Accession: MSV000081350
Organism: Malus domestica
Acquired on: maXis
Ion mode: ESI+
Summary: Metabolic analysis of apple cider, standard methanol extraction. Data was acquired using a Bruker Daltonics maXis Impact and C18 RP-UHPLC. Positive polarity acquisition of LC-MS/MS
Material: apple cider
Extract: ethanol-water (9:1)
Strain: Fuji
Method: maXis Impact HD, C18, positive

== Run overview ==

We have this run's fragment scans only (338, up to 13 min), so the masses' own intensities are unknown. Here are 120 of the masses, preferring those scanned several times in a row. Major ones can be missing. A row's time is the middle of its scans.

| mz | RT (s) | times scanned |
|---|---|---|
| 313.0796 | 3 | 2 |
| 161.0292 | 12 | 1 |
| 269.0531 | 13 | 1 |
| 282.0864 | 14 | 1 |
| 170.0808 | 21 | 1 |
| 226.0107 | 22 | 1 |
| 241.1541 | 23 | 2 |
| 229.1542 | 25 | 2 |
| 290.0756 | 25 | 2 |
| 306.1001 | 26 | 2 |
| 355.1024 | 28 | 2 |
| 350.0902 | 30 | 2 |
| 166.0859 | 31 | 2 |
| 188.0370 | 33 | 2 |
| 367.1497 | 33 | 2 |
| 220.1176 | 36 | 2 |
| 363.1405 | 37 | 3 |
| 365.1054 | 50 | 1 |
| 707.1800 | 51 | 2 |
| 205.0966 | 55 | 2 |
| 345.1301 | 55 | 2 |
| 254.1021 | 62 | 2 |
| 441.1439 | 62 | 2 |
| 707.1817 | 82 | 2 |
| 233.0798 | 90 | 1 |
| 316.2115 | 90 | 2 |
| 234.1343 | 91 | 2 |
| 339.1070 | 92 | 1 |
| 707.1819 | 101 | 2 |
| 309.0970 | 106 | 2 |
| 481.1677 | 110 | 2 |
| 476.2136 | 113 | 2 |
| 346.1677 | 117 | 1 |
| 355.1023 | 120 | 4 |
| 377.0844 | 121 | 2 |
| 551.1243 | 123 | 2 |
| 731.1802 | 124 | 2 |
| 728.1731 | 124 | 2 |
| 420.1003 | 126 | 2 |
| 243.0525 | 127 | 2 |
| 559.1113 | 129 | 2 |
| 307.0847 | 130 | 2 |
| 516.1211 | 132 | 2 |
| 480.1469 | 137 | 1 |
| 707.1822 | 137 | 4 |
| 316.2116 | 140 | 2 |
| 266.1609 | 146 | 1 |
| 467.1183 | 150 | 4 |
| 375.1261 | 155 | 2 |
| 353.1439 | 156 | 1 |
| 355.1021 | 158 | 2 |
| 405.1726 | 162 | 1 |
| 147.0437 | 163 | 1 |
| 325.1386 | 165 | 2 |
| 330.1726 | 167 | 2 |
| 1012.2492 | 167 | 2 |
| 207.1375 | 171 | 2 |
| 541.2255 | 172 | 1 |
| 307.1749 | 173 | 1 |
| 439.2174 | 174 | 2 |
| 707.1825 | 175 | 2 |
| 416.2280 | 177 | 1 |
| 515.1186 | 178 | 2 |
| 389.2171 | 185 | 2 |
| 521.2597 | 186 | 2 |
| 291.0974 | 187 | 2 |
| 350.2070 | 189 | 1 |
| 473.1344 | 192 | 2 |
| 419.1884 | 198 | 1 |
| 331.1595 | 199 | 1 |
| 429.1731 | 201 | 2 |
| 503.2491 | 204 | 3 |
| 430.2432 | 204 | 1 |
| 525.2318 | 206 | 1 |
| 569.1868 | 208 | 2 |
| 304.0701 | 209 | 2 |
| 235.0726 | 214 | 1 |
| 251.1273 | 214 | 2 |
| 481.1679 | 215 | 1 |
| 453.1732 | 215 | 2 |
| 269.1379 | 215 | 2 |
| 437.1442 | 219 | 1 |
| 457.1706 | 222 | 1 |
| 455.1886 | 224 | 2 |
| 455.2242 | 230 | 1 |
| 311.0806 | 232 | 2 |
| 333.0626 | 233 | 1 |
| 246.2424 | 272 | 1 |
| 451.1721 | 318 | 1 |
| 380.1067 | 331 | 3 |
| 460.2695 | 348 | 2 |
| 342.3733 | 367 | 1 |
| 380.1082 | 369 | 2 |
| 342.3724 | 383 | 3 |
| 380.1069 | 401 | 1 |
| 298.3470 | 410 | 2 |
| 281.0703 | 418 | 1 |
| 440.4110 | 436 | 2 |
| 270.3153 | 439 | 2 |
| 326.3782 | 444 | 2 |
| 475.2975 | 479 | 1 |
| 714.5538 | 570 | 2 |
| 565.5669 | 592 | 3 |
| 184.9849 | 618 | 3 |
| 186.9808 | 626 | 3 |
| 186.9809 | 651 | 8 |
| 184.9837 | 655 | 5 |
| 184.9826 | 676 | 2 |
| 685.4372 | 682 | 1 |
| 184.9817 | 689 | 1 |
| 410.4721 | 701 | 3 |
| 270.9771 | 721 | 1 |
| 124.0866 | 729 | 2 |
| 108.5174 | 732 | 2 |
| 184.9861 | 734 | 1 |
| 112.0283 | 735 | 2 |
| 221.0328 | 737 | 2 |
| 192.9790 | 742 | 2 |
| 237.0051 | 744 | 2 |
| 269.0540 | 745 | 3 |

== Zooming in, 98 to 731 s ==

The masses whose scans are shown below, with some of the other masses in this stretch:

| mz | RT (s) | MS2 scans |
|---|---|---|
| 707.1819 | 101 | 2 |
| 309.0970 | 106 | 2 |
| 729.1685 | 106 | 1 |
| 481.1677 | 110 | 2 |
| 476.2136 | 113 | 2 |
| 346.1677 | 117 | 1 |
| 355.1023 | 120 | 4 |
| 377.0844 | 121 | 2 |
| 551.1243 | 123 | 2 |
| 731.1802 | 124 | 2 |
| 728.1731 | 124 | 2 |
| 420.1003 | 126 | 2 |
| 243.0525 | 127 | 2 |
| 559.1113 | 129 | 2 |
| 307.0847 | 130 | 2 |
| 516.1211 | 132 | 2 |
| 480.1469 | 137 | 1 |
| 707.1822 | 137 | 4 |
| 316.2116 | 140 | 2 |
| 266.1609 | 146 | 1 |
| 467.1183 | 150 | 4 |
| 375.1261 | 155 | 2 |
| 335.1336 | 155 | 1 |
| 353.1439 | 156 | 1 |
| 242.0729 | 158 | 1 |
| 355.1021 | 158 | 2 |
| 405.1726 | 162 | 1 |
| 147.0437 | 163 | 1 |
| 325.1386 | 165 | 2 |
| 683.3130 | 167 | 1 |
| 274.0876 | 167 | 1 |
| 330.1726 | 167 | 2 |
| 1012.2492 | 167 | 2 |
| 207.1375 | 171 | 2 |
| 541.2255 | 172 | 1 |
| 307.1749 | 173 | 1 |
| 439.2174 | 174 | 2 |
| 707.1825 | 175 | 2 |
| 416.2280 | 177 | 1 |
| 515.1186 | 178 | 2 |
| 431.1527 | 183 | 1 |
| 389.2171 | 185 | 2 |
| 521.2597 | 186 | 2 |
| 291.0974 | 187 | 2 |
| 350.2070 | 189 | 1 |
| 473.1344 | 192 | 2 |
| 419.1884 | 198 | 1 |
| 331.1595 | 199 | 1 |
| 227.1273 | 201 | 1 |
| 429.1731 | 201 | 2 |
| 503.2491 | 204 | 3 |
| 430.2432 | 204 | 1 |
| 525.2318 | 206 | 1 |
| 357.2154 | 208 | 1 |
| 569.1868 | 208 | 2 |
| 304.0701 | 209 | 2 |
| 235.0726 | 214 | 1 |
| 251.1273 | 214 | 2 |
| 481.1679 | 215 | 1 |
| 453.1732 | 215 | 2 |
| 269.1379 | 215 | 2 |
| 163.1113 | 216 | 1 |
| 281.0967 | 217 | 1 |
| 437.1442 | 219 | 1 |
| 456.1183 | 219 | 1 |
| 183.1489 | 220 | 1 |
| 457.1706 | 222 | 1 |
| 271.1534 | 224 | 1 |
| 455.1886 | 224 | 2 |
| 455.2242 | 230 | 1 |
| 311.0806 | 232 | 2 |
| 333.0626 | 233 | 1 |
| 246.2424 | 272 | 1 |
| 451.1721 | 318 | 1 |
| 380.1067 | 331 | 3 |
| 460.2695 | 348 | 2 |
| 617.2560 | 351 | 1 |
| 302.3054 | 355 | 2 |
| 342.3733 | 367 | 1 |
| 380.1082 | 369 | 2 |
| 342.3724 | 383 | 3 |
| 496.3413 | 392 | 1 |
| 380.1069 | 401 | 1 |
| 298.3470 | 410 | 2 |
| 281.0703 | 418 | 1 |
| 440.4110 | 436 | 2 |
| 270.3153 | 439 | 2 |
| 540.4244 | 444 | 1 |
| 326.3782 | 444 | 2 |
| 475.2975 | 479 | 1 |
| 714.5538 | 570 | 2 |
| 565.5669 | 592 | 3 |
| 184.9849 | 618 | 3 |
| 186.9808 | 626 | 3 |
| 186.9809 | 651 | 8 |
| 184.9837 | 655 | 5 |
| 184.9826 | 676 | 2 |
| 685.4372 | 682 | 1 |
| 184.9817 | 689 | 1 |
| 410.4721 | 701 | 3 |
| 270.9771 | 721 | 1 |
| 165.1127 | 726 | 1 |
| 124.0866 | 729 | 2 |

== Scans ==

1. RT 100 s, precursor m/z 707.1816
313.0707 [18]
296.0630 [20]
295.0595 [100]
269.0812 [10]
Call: [M+H]+ of C32H34O18; best candidate, uncertain: O=C(OC1CC(O)(C(=O)O)CC(O)C1O)C1=Cc2cc(O)c(O)cc2C(c2ccc(O)c(O)c2)C1C(=O)OC1CC(O)(C(=O)O)CC(O)C1O. Estimated probability 0.51.
Possible structures for C32H34O18 [M+H]+ (probability): 0.51 O=C(OC1CC(O)(C(=O)O)CC(O)C1O)C1=Cc2cc(O)c(O)cc2C(c2ccc(O)c(O)c2)C1C(=O)OC1CC(O)(C(=O)O)CC(O)C1O; 0.04 O=C(C=Cc1cc(O)c2c(c1)C(c1ccc(O)c(O)c1)C(C(=O)OC1CC(O)(C(=O)O)CC(O)C1O)O2)OC1CC(O)(C(=O)O)CC(O)C1O; 0.04 O=C(C=Cc1ccc(O)c2c1C(C(=O)OC1CC(O)(C(=O)O)CC(O)C1O)C(c1ccc(O)c(O)c1)O2)OC1CC(O)(C(=O)O)CC(O)C1O; 0.03 O=C(C=Cc1cc(O)c2c(c1)C(C(=O)OC1CC(O)(C(=O)O)CC(O)C1O)C(c1ccc(O)c(O)c1)O2)OC1CC(O)(C(=O)O)CC(O)C1O; 0.38 none of these
Annotated peaks: 269.0812 C16H13O4+; 295.0595 C17H11O5+; 313.0707 C17H13O6+

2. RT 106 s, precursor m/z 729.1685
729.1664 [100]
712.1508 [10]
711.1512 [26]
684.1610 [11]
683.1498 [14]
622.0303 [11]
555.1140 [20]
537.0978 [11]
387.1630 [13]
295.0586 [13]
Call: C32H34NaO18+; most likely C32H34O18 as [M+Na]+. No structure assigned. Estimated probability 0.72.
Possible structures for C32H34O18 [M+Na]+ (probability): 0.11 O=C(OC1CC(O)(C(=O)O)CC(O)C1O)C1=Cc2cc(O)c(O)cc2C(c2ccc(O)c(O)c2)C1C(=O)OC1CC(O)(C(=O)O)CC(O)C1O; 0.06 O=C(C=Cc1cc(O)c2c(c1)C(c1ccc(O)c(O)c1)C(C(=O)OC1CC(O)(C(=O)O)CC(O)C1O)O2)OC1CC(O)(C(=O)O)CC(O)C1O; 0.06 O=C(C=Cc1ccc(O)c2c1C(C(=O)OC1CC(O)(C(=O)O)CC(O)C1O)C(c1ccc(O)c(O)c1)O2)OC1CC(O)(C(=O)O)CC(O)C1O; 0.05 O=C(C=Cc1ccc(O)c(O)c1-c1c(C=CC(=O)OC2CC(O)(C(=O)O)CC(O)C2O)ccc(O)c1O)OC1CC(O)(C(=O)O)CC(O)C1O; 0.04 O=C(C=Cc1cc(O)c2c(c1)C(C(=O)OC1CC(O)(C(=O)O)CC(O)C1O)C(c1ccc(O)c(O)c1)O2)OC1CC(O)(C(=O)O)CC(O)C1O; 0.68 none of these
Annotated peaks: 537.0978 C25H22NaO12+ (C7H12O6 lost); 684.1610 C31H33NaO16+•; 711.1512 C32H32NaO17+ (H2O lost); 729.1664 C32H34NaO18+ precursor

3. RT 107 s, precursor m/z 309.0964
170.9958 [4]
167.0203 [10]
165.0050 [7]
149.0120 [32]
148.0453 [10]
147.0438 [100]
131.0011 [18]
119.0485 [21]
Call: Ion formula probably C15H17O7+. Estimated probability 0.78.
Annotated peaks: 119.0485 C8H7O+ (C7H10O6 lost); 147.0438 C9H7O2+ (C6H10O5 lost)

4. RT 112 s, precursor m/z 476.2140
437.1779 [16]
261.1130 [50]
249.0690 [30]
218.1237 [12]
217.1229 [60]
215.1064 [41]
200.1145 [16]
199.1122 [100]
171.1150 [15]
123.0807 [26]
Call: The ion is C21H34NO11+. Estimated probability 0.99.
Annotated peaks: 123.0807 C8H11O+; 199.1122 C14H15O+; 215.1064 C14H15O2+; 217.1229 C14H17O2+; 261.1130 C18H15NO+•

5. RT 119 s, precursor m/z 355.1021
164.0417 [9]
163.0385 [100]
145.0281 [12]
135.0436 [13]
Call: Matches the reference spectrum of Chlorogenic Acid. Formula C16H18O9, ion [M+H]+, structure O=C(C=Cc1ccc(O)c(O)c1)OC1CC(O)(C(=O)O)CC(O)C1O. Alternative with the same formula: Cryptochlorogenic acid (O=C(C=Cc1ccc(O)c(O)c1)OC1C(O)CC(O)(C(=O)O)CC1O).
Annotated peaks: 135.0436 C8H7O2+; 145.0281 C9H5O2+; 163.0385 C9H7O3+ (C7H12O6 lost)

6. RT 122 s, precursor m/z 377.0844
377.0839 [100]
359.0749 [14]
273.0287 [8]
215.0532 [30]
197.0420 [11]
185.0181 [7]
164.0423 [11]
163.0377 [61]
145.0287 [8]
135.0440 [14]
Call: Comes out with scan 5, and together they fit one molecule, C16H18O9, as [M+H]+ there and [M+Na]+ here. [M+Na]+ of C16H18O9; best candidate, uncertain: Chlorogenic Acid, O=C(C=Cc1ccc(O)c(O)c1)OC1CC(O)(C(=O)O)CC(O)C1O. Estimated probability 0.55.
Possible structures for C16H18O9 [M+Na]+ (probability): 0.55 Chlorogenic Acid, O=C(C=Cc1ccc(O)c(O)c1)OC1CC(O)(C(=O)O)CC(O)C1O; 0.13 Cryptochlorogenic acid, O=C(C=Cc1ccc(O)c(O)c1)OC1C(O)CC(O)(C(=O)O)CC1O; 0.05 1-Caffeoylquinic acid, O=C(C=Cc1ccc(O)c(O)c1)OC1(C(=O)O)CC(O)C(O)C(O)C1; 0.27 none of these
Annotated peaks: 135.0440 C8H7O2+; 145.0287 C9H5O2+; 163.0377 C9H7O3+; 197.0420 C7H10NaO5+ (C9H8O4 lost); 215.0532 C7H12NaO6+ (C9H6O3 lost); 377.0839 C16H18NaO9+ precursor

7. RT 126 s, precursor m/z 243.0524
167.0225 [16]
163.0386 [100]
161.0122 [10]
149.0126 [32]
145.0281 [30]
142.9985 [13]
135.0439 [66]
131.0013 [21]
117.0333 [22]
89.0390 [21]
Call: Reads as calcium adduct ion (CaC7H13N3O4+). Estimated probability 0.68.

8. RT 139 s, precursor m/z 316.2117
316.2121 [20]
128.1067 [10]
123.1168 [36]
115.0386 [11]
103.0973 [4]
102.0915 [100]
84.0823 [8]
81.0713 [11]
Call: C16H30NO5+; most likely C16H29NO5 as [M+H]+. No structure assigned. Estimated probability 0.90.
Possible structures for C16H29NO5 [M+H]+ (probability): 0.11 COC(=O)CCC(=O)OCCN1C(C)(C)CC(O)CC1(C)C; 0.03 CC1(C)CC(OC(=O)CCCC(=O)O)CC(C)(C)N1CCO (in silico); 0.03 COC(=O)CCC(=O)OC1CC(C)(C)N(CCO)C(C)(C)C1 (in silico); 0.83 none of these
Annotated peaks: 102.0915 C5H12NO+; 115.0386 C5H7O3+; 123.1168 C9H15+ (C7H15NO5 lost); 128.1067 C7H14NO+ (C9H16O4 lost); 316.2121 C16H30NO5+ precursor

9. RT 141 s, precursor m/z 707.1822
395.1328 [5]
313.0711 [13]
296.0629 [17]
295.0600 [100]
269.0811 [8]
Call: [M+H]+ of C32H34O18; best candidate, uncertain: O=C(OC1CC(O)(C(=O)O)CC(O)C1O)C1=Cc2cc(O)c(O)cc2C(c2ccc(O)c(O)c2)C1C(=O)OC1CC(O)(C(=O)O)CC(O)C1O. Estimated probability 0.51.
Possible structures for C32H34O18 [M+H]+ (probability): 0.51 O=C(OC1CC(O)(C(=O)O)CC(O)C1O)C1=Cc2cc(O)c(O)cc2C(c2ccc(O)c(O)c2)C1C(=O)OC1CC(O)(C(=O)O)CC(O)C1O; 0.04 O=C(C=Cc1cc(O)c2c(c1)C(c1ccc(O)c(O)c1)C(C(=O)OC1CC(O)(C(=O)O)CC(O)C1O)O2)OC1CC(O)(C(=O)O)CC(O)C1O; 0.04 O=C(C=Cc1ccc(O)c2c1C(C(=O)OC1CC(O)(C(=O)O)CC(O)C1O)C(c1ccc(O)c(O)c1)O2)OC1CC(O)(C(=O)O)CC(O)C1O; 0.03 O=C(C=Cc1cc(O)c2c(c1)C(C(=O)OC1CC(O)(C(=O)O)CC(O)C1O)C(c1ccc(O)c(O)c1)O2)OC1CC(O)(C(=O)O)CC(O)C1O; 0.38 none of these
Annotated peaks: 269.0811 C16H13O4+; 295.0600 C17H11O5+; 313.0711 C17H13O6+; 395.1328 C19H23O9+

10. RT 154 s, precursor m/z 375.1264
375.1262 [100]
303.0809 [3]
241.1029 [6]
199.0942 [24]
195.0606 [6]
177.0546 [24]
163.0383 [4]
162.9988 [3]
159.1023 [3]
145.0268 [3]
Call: C14H24NaO10+; most likely C14H24O10 as [M+Na]+. No structure assigned. Estimated probability 0.78.
Annotated peaks: 163.0383 C9H7O3+; 177.0546 C10H9O3+; 199.0942 C8H16NaO4+ (C6H8O6 lost); 241.1029 C10H18NaO5+ (C4H6O5 lost); 375.1262 C14H24NaO10+ precursor

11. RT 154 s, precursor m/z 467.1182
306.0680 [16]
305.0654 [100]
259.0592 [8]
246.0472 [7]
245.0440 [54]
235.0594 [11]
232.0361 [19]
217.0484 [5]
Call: C21H23O12+; most likely C21H22O12 as [M+H]+. No structure assigned. Estimated probability 0.92.
Annotated peaks: 217.0484 C12H9O4+; 232.0361 C12H8O5+•; 235.0594 C12H11O5+; 245.0440 C13H9O5+; 259.0592 C14H11O5+; 305.0654 C15H13O7+ (C6H10O5 lost)

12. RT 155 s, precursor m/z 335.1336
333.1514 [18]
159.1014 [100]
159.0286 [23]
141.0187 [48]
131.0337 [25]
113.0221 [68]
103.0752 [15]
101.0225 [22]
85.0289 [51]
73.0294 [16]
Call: The ion is C14H23O9+. Estimated probability 1.00.
Annotated peaks: 85.0289 C4H5O2+; 101.0225 C4H5O3+; 103.0752 C5H11O2+; 113.0221 C5H5O3+; 131.0337 C5H7O4+; 141.0187 C6H5O4+ (C8H18O5 lost); 159.0286 C6H7O5+ (C8H16O4 lost); 159.1014 C8H15O3+ (C6H8O6 lost)

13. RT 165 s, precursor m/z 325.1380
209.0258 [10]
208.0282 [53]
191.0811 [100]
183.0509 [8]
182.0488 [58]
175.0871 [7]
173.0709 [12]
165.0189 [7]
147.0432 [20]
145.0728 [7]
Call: [M+H]+ of C15H20N2O6; best candidate, uncertain: Quinoxalinedione + 2Methyl +, Cc1cc2[nH]c(=O)c(=O)n(CC(O)C(O)C(O)CO)c2cc1C. Estimated probability 0.65.
Possible structures for C15H20N2O6 [M+H]+ (probability): 0.65 Quinoxalinedione + 2Methyl +, Cc1cc2[nH]c(=O)c(=O)n(CC(O)C(O)C(O)CO)c2cc1C; 0.35 none of these
Annotated peaks: 147.0432 C9H7O2+ (C6H14N2O4 lost); 173.0709 C10H9N2O+ (C5H12O5 lost); 175.0871 C10H11N2O+ (C5H10O5 lost); 191.0811 C10H11N2O2+ (C5H10O4 lost)

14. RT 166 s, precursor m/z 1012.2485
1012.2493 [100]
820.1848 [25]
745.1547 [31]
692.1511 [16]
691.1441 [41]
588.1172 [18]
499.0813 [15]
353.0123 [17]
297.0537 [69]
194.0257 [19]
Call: No confident match or formula.

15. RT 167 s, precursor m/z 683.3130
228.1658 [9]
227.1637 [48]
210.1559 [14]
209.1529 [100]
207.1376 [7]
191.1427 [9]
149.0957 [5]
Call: C30H51O17+; most likely C30H50O17 as [M+H]+. No structure assigned. Estimated probability 0.98.
Annotated peaks: 149.0957 C10H13O+; 191.1427 C13H19O+; 207.1376 C13H19O2+; 209.1529 C13H21O2+; 227.1637 C13H23O3+

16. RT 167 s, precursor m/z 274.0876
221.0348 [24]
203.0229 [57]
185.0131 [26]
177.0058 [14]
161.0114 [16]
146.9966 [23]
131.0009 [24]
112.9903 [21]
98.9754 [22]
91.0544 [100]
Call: Reads as metal adduct ion. Estimated probability 0.51.

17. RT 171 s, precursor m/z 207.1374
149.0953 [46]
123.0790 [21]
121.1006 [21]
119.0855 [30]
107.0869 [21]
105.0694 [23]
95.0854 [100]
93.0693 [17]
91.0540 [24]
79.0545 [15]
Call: C13H19O2+; most likely C13H18O2 as [M+H]+. No structure assigned. Estimated probability 0.81.
Possible structures for C13H18O2 [M+H]+ (probability): 0.06 4-Oxo-b-ionone, CC(=O)C=CC1=C(C)C(=O)CCC1(C)C; 0.04 3,5,5-trimethyl-4-[(E)-3-oxobut-1-enyl]cyclohex-3-en-1-one, CC(=O)C=CC1=C(C)CC(=O)CC1(C)C; 0.90 none of these
Annotated peaks: 79.0545 C6H7+ (C7H12O2 lost); 91.0540 C7H7+ (C6H12O2 lost); 93.0693 C7H9+ (C6H10O2 lost); 95.0854 C7H11+ (C6H8O2 lost); 105.0694 C8H9+ (C5H10O2 lost); 119.0855 C9H11+ (C4H8O2 lost); 121.1006 C9H13+ (C4H6O2 lost); 149.0953 C10H13O+ (C3H6O lost)

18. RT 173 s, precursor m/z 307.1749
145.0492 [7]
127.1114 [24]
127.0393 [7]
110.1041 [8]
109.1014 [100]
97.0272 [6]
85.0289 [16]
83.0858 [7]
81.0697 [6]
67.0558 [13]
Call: The ion is C14H27O7+. Estimated probability 1.00.
Annotated peaks: 81.0697 C6H9+; 83.0858 C6H11+; 85.0289 C4H5O2+; 97.0272 C5H5O2+; 109.1014 C8H13+ (C6H14O7 lost); 127.0393 C6H7O3+; 127.1114 C8H15O+ (C6H12O6 lost); 145.0492 C6H9O4+ (C8H18O3 lost)

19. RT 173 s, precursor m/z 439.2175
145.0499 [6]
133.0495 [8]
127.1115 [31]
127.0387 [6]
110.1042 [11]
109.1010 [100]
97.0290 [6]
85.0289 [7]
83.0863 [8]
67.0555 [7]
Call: C19H35O11+; most likely C19H34O11 as [M+H]+. No structure assigned. Estimated probability 0.73.
Annotated peaks: 83.0863 C6H11+; 85.0289 C4H5O2+; 97.0290 C5H5O2+; 109.1010 C8H13+; 127.0387 C6H7O3+; 127.1115 C8H15O+; 133.0495 C5H9O4+; 145.0499 C6H9O4+

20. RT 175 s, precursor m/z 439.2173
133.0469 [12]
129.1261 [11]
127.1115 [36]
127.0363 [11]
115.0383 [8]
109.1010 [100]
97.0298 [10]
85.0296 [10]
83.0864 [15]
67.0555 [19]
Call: Small ions: 127.1115 C8H15O+, 115.0383 C5H7O3+, 109.1010 C8H13+.

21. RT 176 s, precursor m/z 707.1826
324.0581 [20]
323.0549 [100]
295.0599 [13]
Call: Ion formula probably C32H35O18+. Estimated probability 0.80.
Annotated peaks: 295.0599 C17H11O5+; 323.0549 C18H11O6+

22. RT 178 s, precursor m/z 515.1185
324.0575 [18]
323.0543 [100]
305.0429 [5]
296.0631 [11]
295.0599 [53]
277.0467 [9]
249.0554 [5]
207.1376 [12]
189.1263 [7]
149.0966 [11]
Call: C25H23O12+; most likely C25H22O12 as [M+H]+. No structure assigned. Estimated probability 0.80.
Annotated peaks: 149.0966 C10H13O+; 189.1263 C13H17O+; 295.0599 C17H11O5+; 323.0543 C18H11O6+ (C7H12O6 lost)

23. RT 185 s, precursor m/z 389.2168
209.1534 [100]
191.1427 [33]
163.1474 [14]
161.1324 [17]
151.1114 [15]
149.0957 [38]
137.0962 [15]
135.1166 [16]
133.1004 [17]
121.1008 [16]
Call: C19H33O8+; most likely C19H32O8 as [M+H]+. No structure assigned. Estimated probability 0.97.
Annotated peaks: 121.1008 C9H13+; 133.1004 C10H13+; 135.1166 C10H15+; 137.0962 C9H13O+; 149.0957 C10H13O+; 151.1114 C10H15O+; 161.1324 C12H17+; 163.1474 C12H19+; 191.1427 C13H19O+ (C6H14O7 lost); 209.1534 C13H21O2+ (C6H12O6 lost)

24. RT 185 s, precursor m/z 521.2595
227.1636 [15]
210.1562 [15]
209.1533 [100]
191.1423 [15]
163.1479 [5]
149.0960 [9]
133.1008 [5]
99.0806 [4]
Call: The ion is C24H41O12+. Estimated probability 1.00.
Annotated peaks: 99.0806 C6H11O+; 133.1008 C10H13+; 149.0960 C10H13O+; 163.1479 C12H19+; 191.1423 C13H19O+; 209.1533 C13H21O2+; 227.1636 C13H23O3+

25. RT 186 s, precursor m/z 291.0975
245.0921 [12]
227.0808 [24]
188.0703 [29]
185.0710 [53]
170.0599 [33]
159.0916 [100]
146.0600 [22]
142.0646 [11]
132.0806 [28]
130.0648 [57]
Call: [M+H]+ of C14H14N2O5; best candidate, uncertain: Malonyltryptophan, O=C(O)CC(=O)NC(Cc1c[nH]c2ccccc12)C(=O)O. Estimated probability 0.67.
Possible structures for C14H14N2O5 [M+H]+ (probability): 0.67 Malonyltryptophan, O=C(O)CC(=O)NC(Cc1c[nH]c2ccccc12)C(=O)O; 0.33 none of these
Annotated peaks: 130.0648 C9H8N+ (C5H7NO5 lost); 132.0806 C9H10N+ (C5H5NO5 lost); 142.0646 C10H8N+ (C4H7NO5 lost); 146.0600 C9H8NO+ (C5H7NO4 lost); 159.0916 C10H11N2+ (C4H4O5 lost); 170.0599 C11H8NO+ (C3H7NO4 lost); 185.0710 C11H9N2O+ (C3H6O4 lost); 188.0703 C11H10NO2+ (C3H5NO3 lost); 227.0808 C13H11N2O2+ (CH2O2 + H2O lost); 245.0921 C13H13N2O3+ (CH2O2 lost)

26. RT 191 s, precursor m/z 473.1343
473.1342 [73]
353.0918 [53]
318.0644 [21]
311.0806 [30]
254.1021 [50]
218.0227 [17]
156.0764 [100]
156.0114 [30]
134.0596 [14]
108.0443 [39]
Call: C18H25N4O9S+; most likely C18H24N4O9S as [M+H]+. No structure assigned. Estimated probability 1.00.
Possible structures for C18H24N4O9S [M+H]+ (probability): 0.18 COc1cc(NS(=O)(=O)c2ccc(NC3OC(CO)C(O)C(O)C3O)cc2)nc(OC)n1 (in silico); 0.82 none of these
Annotated peaks: 108.0443 C6H6NO+; 134.0596 C8H8NO+; 156.0114 C6H6NO2S+; 156.0764 C6H10N3O2+; 254.1021 C12H16NO5+; 311.0806 C12H15N4O4S+ (C6H10O5 lost); 318.0644 C12H16NO7S+ (C6H9N3O2 lost); 353.0918 C14H17N4O5S+ (C4H8O4 lost); 473.1342 C18H25N4O9S+ precursor

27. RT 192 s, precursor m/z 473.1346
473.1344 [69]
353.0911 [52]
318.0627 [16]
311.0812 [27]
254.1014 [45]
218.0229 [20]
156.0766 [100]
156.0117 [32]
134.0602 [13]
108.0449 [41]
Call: C18H25N4O9S+; most likely C18H24N4O9S as [M+H]+. No structure assigned. Estimated probability 1.00.
Possible structures for C18H24N4O9S [M+H]+ (probability): 0.18 COc1cc(NS(=O)(=O)c2ccc(NC3OC(CO)C(O)C(O)C3O)cc2)nc(OC)n1 (in silico); 0.82 none of these
Annotated peaks: 108.0449 C6H6NO+; 134.0602 C8H8NO+; 156.0117 C6H6NO2S+; 156.0766 C6H10N3O2+; 254.1014 C12H16NO5+; 311.0812 C12H15N4O4S+ (C6H10O5 lost); 318.0627 C12H16NO7S+ (C6H9N3O2 lost); 473.1344 C18H25N4O9S+ precursor

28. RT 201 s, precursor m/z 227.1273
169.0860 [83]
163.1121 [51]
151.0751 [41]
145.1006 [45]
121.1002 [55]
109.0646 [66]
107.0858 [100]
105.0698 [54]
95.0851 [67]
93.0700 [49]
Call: C12H19O4+; most likely C12H18O4 as [M+H]+. No structure assigned. Estimated probability 0.88.
Annotated peaks: 93.0700 C7H9+ (C5H10O4 lost); 95.0851 C7H11+ (C5H8O4 lost); 105.0698 C8H9+ (C4H10O4 lost); 107.0858 C8H11+ (C4H8O4 lost); 109.0646 C7H9O+ (C5H10O3 lost); 121.1002 C9H13+ (C3H6O4 lost); 145.1006 C11H13+; 151.0751 C9H11O2+ (C3H8O2 lost); 163.1121 C11H15O+ (CH2O2 + H2O lost); 169.0860 C9H13O3+ (C3H6O lost)

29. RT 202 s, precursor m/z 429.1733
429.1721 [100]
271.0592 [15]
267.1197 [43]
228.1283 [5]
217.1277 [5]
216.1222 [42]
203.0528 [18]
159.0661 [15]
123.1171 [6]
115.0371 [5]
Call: C18H30NaO10+; most likely C18H30O10 as [M+Na]+. No structure assigned.

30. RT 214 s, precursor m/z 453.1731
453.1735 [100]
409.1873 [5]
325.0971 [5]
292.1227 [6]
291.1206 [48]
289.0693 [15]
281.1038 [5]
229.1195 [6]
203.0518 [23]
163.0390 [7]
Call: C20H30NaO10+; most likely C20H30O10 as [M+Na]+. No structure assigned. Estimated probability 0.96.
Annotated peaks: 163.0390 C9H7O3+; 203.0518 C6H12NaO6+; 229.1195 C13H18NaO2+; 291.1206 C14H20NaO5+ (C6H10O5 lost); 453.1735 C20H30NaO10+ precursor

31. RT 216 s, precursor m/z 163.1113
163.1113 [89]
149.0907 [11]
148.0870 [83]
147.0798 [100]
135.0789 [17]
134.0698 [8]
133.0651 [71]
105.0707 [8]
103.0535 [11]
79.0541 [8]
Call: The ion is C11H15O+. Estimated probability 0.97.
Annotated peaks: 79.0541 C6H7+ (C5H8O lost); 103.0535 C8H7+ (C3H8O lost); 133.0651 C9H9O+ (C2H6 lost); 147.0798 C10H11O+ (CH4 lost); 148.0870 C10H12O+•; 163.1113 C11H15O+ precursor

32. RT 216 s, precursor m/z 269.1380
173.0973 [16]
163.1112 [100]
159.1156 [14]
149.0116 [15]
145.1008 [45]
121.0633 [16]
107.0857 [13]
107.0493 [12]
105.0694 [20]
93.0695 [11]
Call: C14H21O5+; most likely C14H20O5 as [M+H]+. No structure assigned. Estimated probability 0.97.
Annotated peaks: 93.0695 C7H9+ (C7H12O5 lost); 105.0694 C8H9+ (C6H12O5 lost); 107.0493 C7H7O+ (C7H14O4 lost); 107.0857 C8H11+ (C6H10O5 lost); 145.1008 C11H13+ (C3H8O5 lost); 159.1156 C12H15+ (C2H6O5 lost); 163.1112 C11H15O+ (C3H6O4 lost)

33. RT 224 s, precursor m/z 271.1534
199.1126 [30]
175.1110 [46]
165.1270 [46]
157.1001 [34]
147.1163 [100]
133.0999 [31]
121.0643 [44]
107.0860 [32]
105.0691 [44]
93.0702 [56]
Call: C14H23O5+; most likely C14H22O5 as [M+H]+. No structure assigned. Estimated probability 0.94.
Possible structures for C14H22O5 [M+H]+ (probability): 0.12 10-hydroxy-4,9-dimethyldodeca-3,6-dienedioic acid, CC(=CCC(=O)O)CC=CCC(C)C(O)CC(=O)O; 0.88 none of these
Annotated peaks: 93.0702 C7H9+ (C7H14O5 lost); 105.0691 C8H9+ (C6H14O5 lost); 107.0860 C8H11+ (C6H12O5 lost); 121.0643 C8H9O+ (C6H14O4 lost); 133.0999 C10H13+ (C4H10O5 lost); 147.1163 C11H15+ (C3H8O5 lost); 157.1001 C12H13+; 165.1270 C11H17O+ (C3H6O4 lost); 175.1110 C12H15O+

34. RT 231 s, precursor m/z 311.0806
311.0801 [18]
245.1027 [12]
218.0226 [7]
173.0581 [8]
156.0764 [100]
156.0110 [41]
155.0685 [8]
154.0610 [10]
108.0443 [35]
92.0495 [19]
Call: The ion is C12H15N4O4S+. Estimated probability 1.00.
Annotated peaks: 92.0495 C6H6N+; 108.0443 C6H6NO+; 154.0610 C6H8N3O2+ (C6H7NO2S lost); 156.0110 C6H6NO2S+ (C6H9N3O2 lost); 156.0764 C6H10N3O2+ (C6H5NO2S lost); 218.0226 C6H8N3O4S+ (C6H7N lost); 245.1027 C12H13N4O2+ (H2O2S lost); 311.0801 C12H15N4O4S+ precursor

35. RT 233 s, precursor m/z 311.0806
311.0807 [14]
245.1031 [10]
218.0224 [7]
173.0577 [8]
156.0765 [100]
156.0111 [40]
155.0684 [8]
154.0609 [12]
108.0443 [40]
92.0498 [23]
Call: The ion is C12H15N4O4S+. Estimated probability 1.00.
Annotated peaks: 92.0498 C6H6N+; 108.0443 C6H6NO+; 154.0609 C6H8N3O2+ (C6H7NO2S lost); 156.0111 C6H6NO2S+ (C6H9N3O2 lost); 156.0765 C6H10N3O2+ (C6H5NO2S lost); 218.0224 C6H8N3O4S+ (C6H7N lost); 245.1031 C12H13N4O2+ (H2O2S lost); 311.0807 C12H15N4O4S+ precursor

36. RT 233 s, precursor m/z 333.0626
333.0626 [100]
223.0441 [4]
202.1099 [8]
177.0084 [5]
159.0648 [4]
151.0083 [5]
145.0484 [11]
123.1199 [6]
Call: [M+Na]+ of C12H14N4O4S, probably Sulfadimethoxine, COc1cc(NS(=O)(=O)c2ccc(N)cc2)nc(OC)n1. Estimated probability 0.74. Likely class: Benzene and substituted derivatives. Another ion of the same compound would help confirm this.
Annotated peaks: 151.0083 C7H5NOS+•; 159.0648 C7H11O4+ (C5H3N4NaS lost); 177.0084 C6H6N2NaOS+ (C6H8N2O3 lost); 223.0441 C6H8N4NaO4+ (C6H6S lost); 333.0626 C12H14N4NaO4S+ precursor

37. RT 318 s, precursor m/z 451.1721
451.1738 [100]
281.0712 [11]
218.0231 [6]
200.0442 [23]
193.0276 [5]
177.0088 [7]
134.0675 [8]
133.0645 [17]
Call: The ion is C24H28NaO7+. Another ion of the same compound would help confirm this. Estimated probability 0.90.
Annotated peaks: 133.0645 C9H9O+; 200.0442 C10H9NaO3+•; 451.1738 C24H28NaO7+ precursor

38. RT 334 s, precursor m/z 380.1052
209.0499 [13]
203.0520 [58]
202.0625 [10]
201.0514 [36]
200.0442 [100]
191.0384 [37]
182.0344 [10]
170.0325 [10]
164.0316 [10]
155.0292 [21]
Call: Unassigned.

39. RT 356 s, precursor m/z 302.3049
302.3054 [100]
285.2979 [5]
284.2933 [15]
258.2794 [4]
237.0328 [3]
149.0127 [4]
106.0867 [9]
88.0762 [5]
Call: The ion is C18H40NO2+. Estimated probability 1.00.
Annotated peaks: 258.2794 C16H36NO+ (C2H4O lost); 284.2933 C18H38NO+ (H2O lost); 302.3054 C18H40NO2+ precursor

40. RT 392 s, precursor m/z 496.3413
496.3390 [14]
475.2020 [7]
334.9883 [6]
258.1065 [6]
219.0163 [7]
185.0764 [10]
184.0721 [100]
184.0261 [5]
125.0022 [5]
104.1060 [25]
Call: Lipid: LPC 16:0 (C24H50NO7P, [M+H]+).
Annotated peaks: 104.1060 C5H14NO+; 184.0721 C5H15NO4P+; 496.3390 C24H51NO7P+ precursor

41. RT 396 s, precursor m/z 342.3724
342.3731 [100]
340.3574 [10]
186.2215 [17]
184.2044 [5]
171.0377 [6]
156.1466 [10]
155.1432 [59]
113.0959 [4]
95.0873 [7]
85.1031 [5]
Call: Ion formula probably C22H48NO+. Estimated probability 0.76.
Annotated peaks: 113.0959 C7H13O+; 155.1432 C10H19O+; 186.2215 C12H28N+ (C10H20O lost); 342.3731 C22H48NO+ precursor

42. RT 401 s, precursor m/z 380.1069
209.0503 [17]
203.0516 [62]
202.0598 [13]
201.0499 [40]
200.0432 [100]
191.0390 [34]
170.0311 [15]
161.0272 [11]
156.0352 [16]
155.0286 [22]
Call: Neutral losses: C6H12O6 to 200.0432.

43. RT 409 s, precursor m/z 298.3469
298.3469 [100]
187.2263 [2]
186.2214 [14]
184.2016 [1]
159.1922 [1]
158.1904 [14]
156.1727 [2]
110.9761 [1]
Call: The ion is C20H44N+. Estimated probability 1.00.
Annotated peaks: 158.1904 C10H24N+ (C10H20 lost); 186.2214 C12H28N+ (C8H16 lost); 298.3469 C20H44N+ precursor

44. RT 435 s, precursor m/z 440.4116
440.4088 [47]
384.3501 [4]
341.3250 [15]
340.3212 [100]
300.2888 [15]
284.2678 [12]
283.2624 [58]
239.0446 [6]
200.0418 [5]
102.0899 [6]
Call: C27H54NO3+; most likely C27H53NO3 as [M+H]+. No structure assigned. This scan alone may not settle the call. Estimated probability 0.72.
Possible structures for C27H53NO3 [M+H]+ (probability): 0.15 CCCCCCCCCCCCCCCC(=O)OCCN1C(C)(C)CC(O)CC1(C)C (in silico); 0.85 none of these
Annotated peaks: 283.2624 C18H35O2+ (C9H19NO lost); 300.2888 C18H38NO2+ (C9H16O lost); 340.3212 C21H42NO2+ (C6H12O lost); 440.4088 C27H54NO3+ precursor

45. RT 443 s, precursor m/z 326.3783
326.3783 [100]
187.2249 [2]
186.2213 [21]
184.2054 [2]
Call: [M]+ of C22H48N: Didecyl-dimethylammonium, CCCCCCCCCC[N+](C)(C)CCCCCCCCCC, or an isomer much like it. Estimated probability 0.96.
Annotated peaks: 184.2054 C12H26N+ (C10H22 lost); 186.2213 C12H28N+ (C10H20 lost); 326.3783 C22H48N+ precursor

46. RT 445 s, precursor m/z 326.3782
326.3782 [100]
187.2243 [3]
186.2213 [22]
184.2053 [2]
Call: [M]+ of C22H48N: Didecyl-dimethylammonium, CCCCCCCCCC[N+](C)(C)CCCCCCCCCC, or an isomer much like it. Estimated probability 0.96.
Annotated peaks: 184.2053 C12H26N+ (C10H22 lost); 186.2213 C12H28N+ (C10H20 lost); 326.3782 C22H48N+ precursor

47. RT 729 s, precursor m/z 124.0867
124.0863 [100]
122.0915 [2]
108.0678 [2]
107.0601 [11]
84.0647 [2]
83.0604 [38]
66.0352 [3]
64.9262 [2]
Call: The ion is C6H10N3+. Estimated probability 1.00.
Annotated peaks: 83.0604 C4H7N2+ (C2H3N lost); 107.0601 C6H7N2+ (NH3 lost); 124.0863 C6H10N3+ precursor

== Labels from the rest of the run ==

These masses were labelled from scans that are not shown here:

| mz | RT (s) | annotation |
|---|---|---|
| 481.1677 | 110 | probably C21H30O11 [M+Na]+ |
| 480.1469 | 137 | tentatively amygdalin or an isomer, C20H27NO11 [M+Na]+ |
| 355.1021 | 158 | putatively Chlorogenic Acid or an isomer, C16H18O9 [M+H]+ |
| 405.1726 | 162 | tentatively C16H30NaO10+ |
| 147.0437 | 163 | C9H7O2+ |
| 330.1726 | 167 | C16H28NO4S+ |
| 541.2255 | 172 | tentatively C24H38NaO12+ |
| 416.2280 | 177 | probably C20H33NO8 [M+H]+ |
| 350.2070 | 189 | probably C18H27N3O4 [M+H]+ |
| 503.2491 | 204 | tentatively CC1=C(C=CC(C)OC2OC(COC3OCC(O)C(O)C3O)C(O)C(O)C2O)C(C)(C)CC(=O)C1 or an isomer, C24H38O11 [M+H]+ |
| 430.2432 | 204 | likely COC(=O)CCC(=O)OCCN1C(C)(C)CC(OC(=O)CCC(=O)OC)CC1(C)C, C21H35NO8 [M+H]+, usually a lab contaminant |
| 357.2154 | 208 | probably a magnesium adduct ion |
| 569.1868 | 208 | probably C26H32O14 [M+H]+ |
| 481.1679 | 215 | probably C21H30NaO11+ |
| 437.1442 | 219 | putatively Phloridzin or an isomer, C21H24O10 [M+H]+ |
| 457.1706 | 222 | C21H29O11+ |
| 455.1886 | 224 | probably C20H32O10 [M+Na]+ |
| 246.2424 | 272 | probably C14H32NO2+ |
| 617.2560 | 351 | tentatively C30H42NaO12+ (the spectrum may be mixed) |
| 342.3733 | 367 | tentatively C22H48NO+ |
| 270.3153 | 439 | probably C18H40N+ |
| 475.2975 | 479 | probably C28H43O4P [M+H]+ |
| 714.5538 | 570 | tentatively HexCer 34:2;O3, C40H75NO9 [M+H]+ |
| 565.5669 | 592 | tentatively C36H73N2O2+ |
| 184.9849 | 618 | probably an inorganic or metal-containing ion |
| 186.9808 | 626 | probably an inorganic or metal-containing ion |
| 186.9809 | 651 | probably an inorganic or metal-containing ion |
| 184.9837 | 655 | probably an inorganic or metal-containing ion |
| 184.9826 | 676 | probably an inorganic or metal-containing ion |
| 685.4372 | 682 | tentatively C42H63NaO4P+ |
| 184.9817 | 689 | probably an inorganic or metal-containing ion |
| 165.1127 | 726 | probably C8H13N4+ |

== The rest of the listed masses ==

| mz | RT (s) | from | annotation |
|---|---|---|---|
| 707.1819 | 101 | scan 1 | tentatively O=C(OC1CC(O)(C(=O)O)CC(O)C1O)C1=Cc2cc(O)c(O)cc2C(c2ccc(O)c(O)c2)C1C(=O)OC1CC(O)(C(=O)O)CC(O)C1O, C32H34O18 [M+H]+ |
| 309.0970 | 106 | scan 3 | tentatively C15H17O7+ |
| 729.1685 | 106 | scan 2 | probably C32H34O18 [M+Na]+ |
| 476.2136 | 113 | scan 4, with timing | probably [M+NH4]+ of the molecule that gives 481.1677 (C21H30O11) |
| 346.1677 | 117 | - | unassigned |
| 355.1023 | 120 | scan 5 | putatively Chlorogenic Acid or an isomer, C16H18O9 [M+H]+ |
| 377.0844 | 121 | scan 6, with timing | probably [M+Na]+ of the molecule that gives 355.1023 (putatively Chlorogenic Acid or an isomer) |
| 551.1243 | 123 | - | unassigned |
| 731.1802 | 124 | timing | probably [2M+Na]+ of the molecule that gives 355.1023 (putatively Chlorogenic Acid or an isomer) |
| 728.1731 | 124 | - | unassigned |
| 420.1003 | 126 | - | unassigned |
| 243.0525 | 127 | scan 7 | probably a calcium adduct ion |
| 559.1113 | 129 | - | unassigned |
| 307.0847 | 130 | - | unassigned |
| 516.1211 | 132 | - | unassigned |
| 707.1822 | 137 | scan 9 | tentatively O=C(OC1CC(O)(C(=O)O)CC(O)C1O)C1=Cc2cc(O)c(O)cc2C(c2ccc(O)c(O)c2)C1C(=O)OC1CC(O)(C(=O)O)CC(O)C1O, C32H34O18 [M+H]+ |
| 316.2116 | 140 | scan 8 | probably C16H29NO5 [M+H]+ |
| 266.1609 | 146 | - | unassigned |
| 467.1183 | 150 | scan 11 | probably C21H22O12 [M+H]+ |
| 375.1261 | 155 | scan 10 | probably C14H24O10 [M+Na]+ |
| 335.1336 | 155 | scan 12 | C14H23O9+ |
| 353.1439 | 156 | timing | probably [M+H]+ of the molecule that gives 375.1261 (C14H24O10) |
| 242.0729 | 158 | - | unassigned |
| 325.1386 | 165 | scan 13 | tentatively Quinoxalinedione + 2Methyl +, C15H20N2O6 [M+H]+ |
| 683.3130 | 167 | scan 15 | probably C30H50O17 [M+H]+ |
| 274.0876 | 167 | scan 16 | probably a metal adduct ion |
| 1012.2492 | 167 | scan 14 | unassigned |
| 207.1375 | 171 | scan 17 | probably C13H18O2 [M+H]+ |
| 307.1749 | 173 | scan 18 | C14H27O7+ |
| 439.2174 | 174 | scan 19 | probably C19H34O11 [M+H]+ |
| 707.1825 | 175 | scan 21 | tentatively C32H35O18+ |
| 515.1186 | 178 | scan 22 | probably C25H22O12 [M+H]+ |
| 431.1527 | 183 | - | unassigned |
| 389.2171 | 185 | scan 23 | probably C19H32O8 [M+H]+ |
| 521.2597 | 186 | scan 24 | C24H41O12+ |
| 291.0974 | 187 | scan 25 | tentatively Malonyltryptophan, C14H14N2O5 [M+H]+ |
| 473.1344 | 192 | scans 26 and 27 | probably C18H24N4O9S [M+H]+ |
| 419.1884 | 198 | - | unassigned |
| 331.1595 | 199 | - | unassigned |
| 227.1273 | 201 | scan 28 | probably C12H18O4 [M+H]+ |
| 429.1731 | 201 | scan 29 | probably C18H30O10 [M+Na]+ |
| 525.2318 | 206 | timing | probably [M+Na]+ of the molecule that gives 503.2491 (C24H38O11) |
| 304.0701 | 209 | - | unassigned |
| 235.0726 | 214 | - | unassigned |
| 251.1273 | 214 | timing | probably [M+H-H2O]+ of the molecule that gives 269.1379 (C14H20O5) |
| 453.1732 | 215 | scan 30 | probably C20H30O10 [M+Na]+ |
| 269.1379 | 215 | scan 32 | probably C14H20O5 [M+H]+ |
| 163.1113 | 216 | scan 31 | C11H15O+ |
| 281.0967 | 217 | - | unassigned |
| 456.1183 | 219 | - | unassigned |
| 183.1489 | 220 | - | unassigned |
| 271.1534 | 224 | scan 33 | probably C14H22O5 [M+H]+ |
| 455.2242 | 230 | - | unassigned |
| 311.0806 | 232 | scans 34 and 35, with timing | probably [M+H]+ of the molecule that gives 333.0626 (likely Sulfadimethoxine), often an added standard |
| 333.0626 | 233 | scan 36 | likely Sulfadimethoxine, C12H14N4O4S [M+Na]+, often an added standard |
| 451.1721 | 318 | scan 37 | probably C24H28NaO7+ |
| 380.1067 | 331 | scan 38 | unassigned |
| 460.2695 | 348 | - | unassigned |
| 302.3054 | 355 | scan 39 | C18H40NO2+ |
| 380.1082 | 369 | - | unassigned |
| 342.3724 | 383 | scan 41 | tentatively C22H48NO+ |
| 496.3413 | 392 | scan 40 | LPC 16:0, C24H50NO7P [M+H]+ |
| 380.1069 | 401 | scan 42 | unassigned |
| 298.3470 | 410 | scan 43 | C20H44N+ |
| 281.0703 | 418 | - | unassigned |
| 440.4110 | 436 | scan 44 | probably C27H53NO3 [M+H]+ |
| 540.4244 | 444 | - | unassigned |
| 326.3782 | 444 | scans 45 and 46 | Didecyl-dimethylammonium or an isomer, C22H48N [M]+, usually a lab contaminant |
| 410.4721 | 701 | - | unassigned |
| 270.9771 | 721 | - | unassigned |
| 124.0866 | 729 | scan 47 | C6H10N3+ |

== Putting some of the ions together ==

- At 110 s, 2 masses probably come from one molecule, C21H30O11: 481.1677 [M+Na]+ and 476.2136 [M+NH4]+.
- At 120 s, 3 masses probably come from one molecule, putatively Chlorogenic Acid or an isomer (C16H18O9): 355.1023 [M+H]+, 377.0844 [M+Na]+ and 731.1802 [2M+Na]+.
- At 155 s, 2 masses probably come from one molecule, C14H24O10: 375.1261 [M+Na]+ and 353.1439 [M+H]+.
- At 204 s, 2 masses probably come from one molecule, tentatively CC1=C(C=CC(C)OC2OC(COC3OCC(O)C(O)C3O)C(O)C(O)C2O)C(C)(C)CC(=O)C1 or an isomer (C24H38O11): 503.2491 [M+H]+ and 525.2318 [M+Na]+.
- At 215 s, 2 masses probably come from one molecule, C14H20O5: 269.1379 [M+H]+ and 251.1273 [M+H-H2O]+.
- At 233 s, 2 masses probably come from one molecule, likely Sulfadimethoxine (C12H14N4O4S), often an added standard: 333.0626 [M+Na]+ and 311.0806 [M+H]+.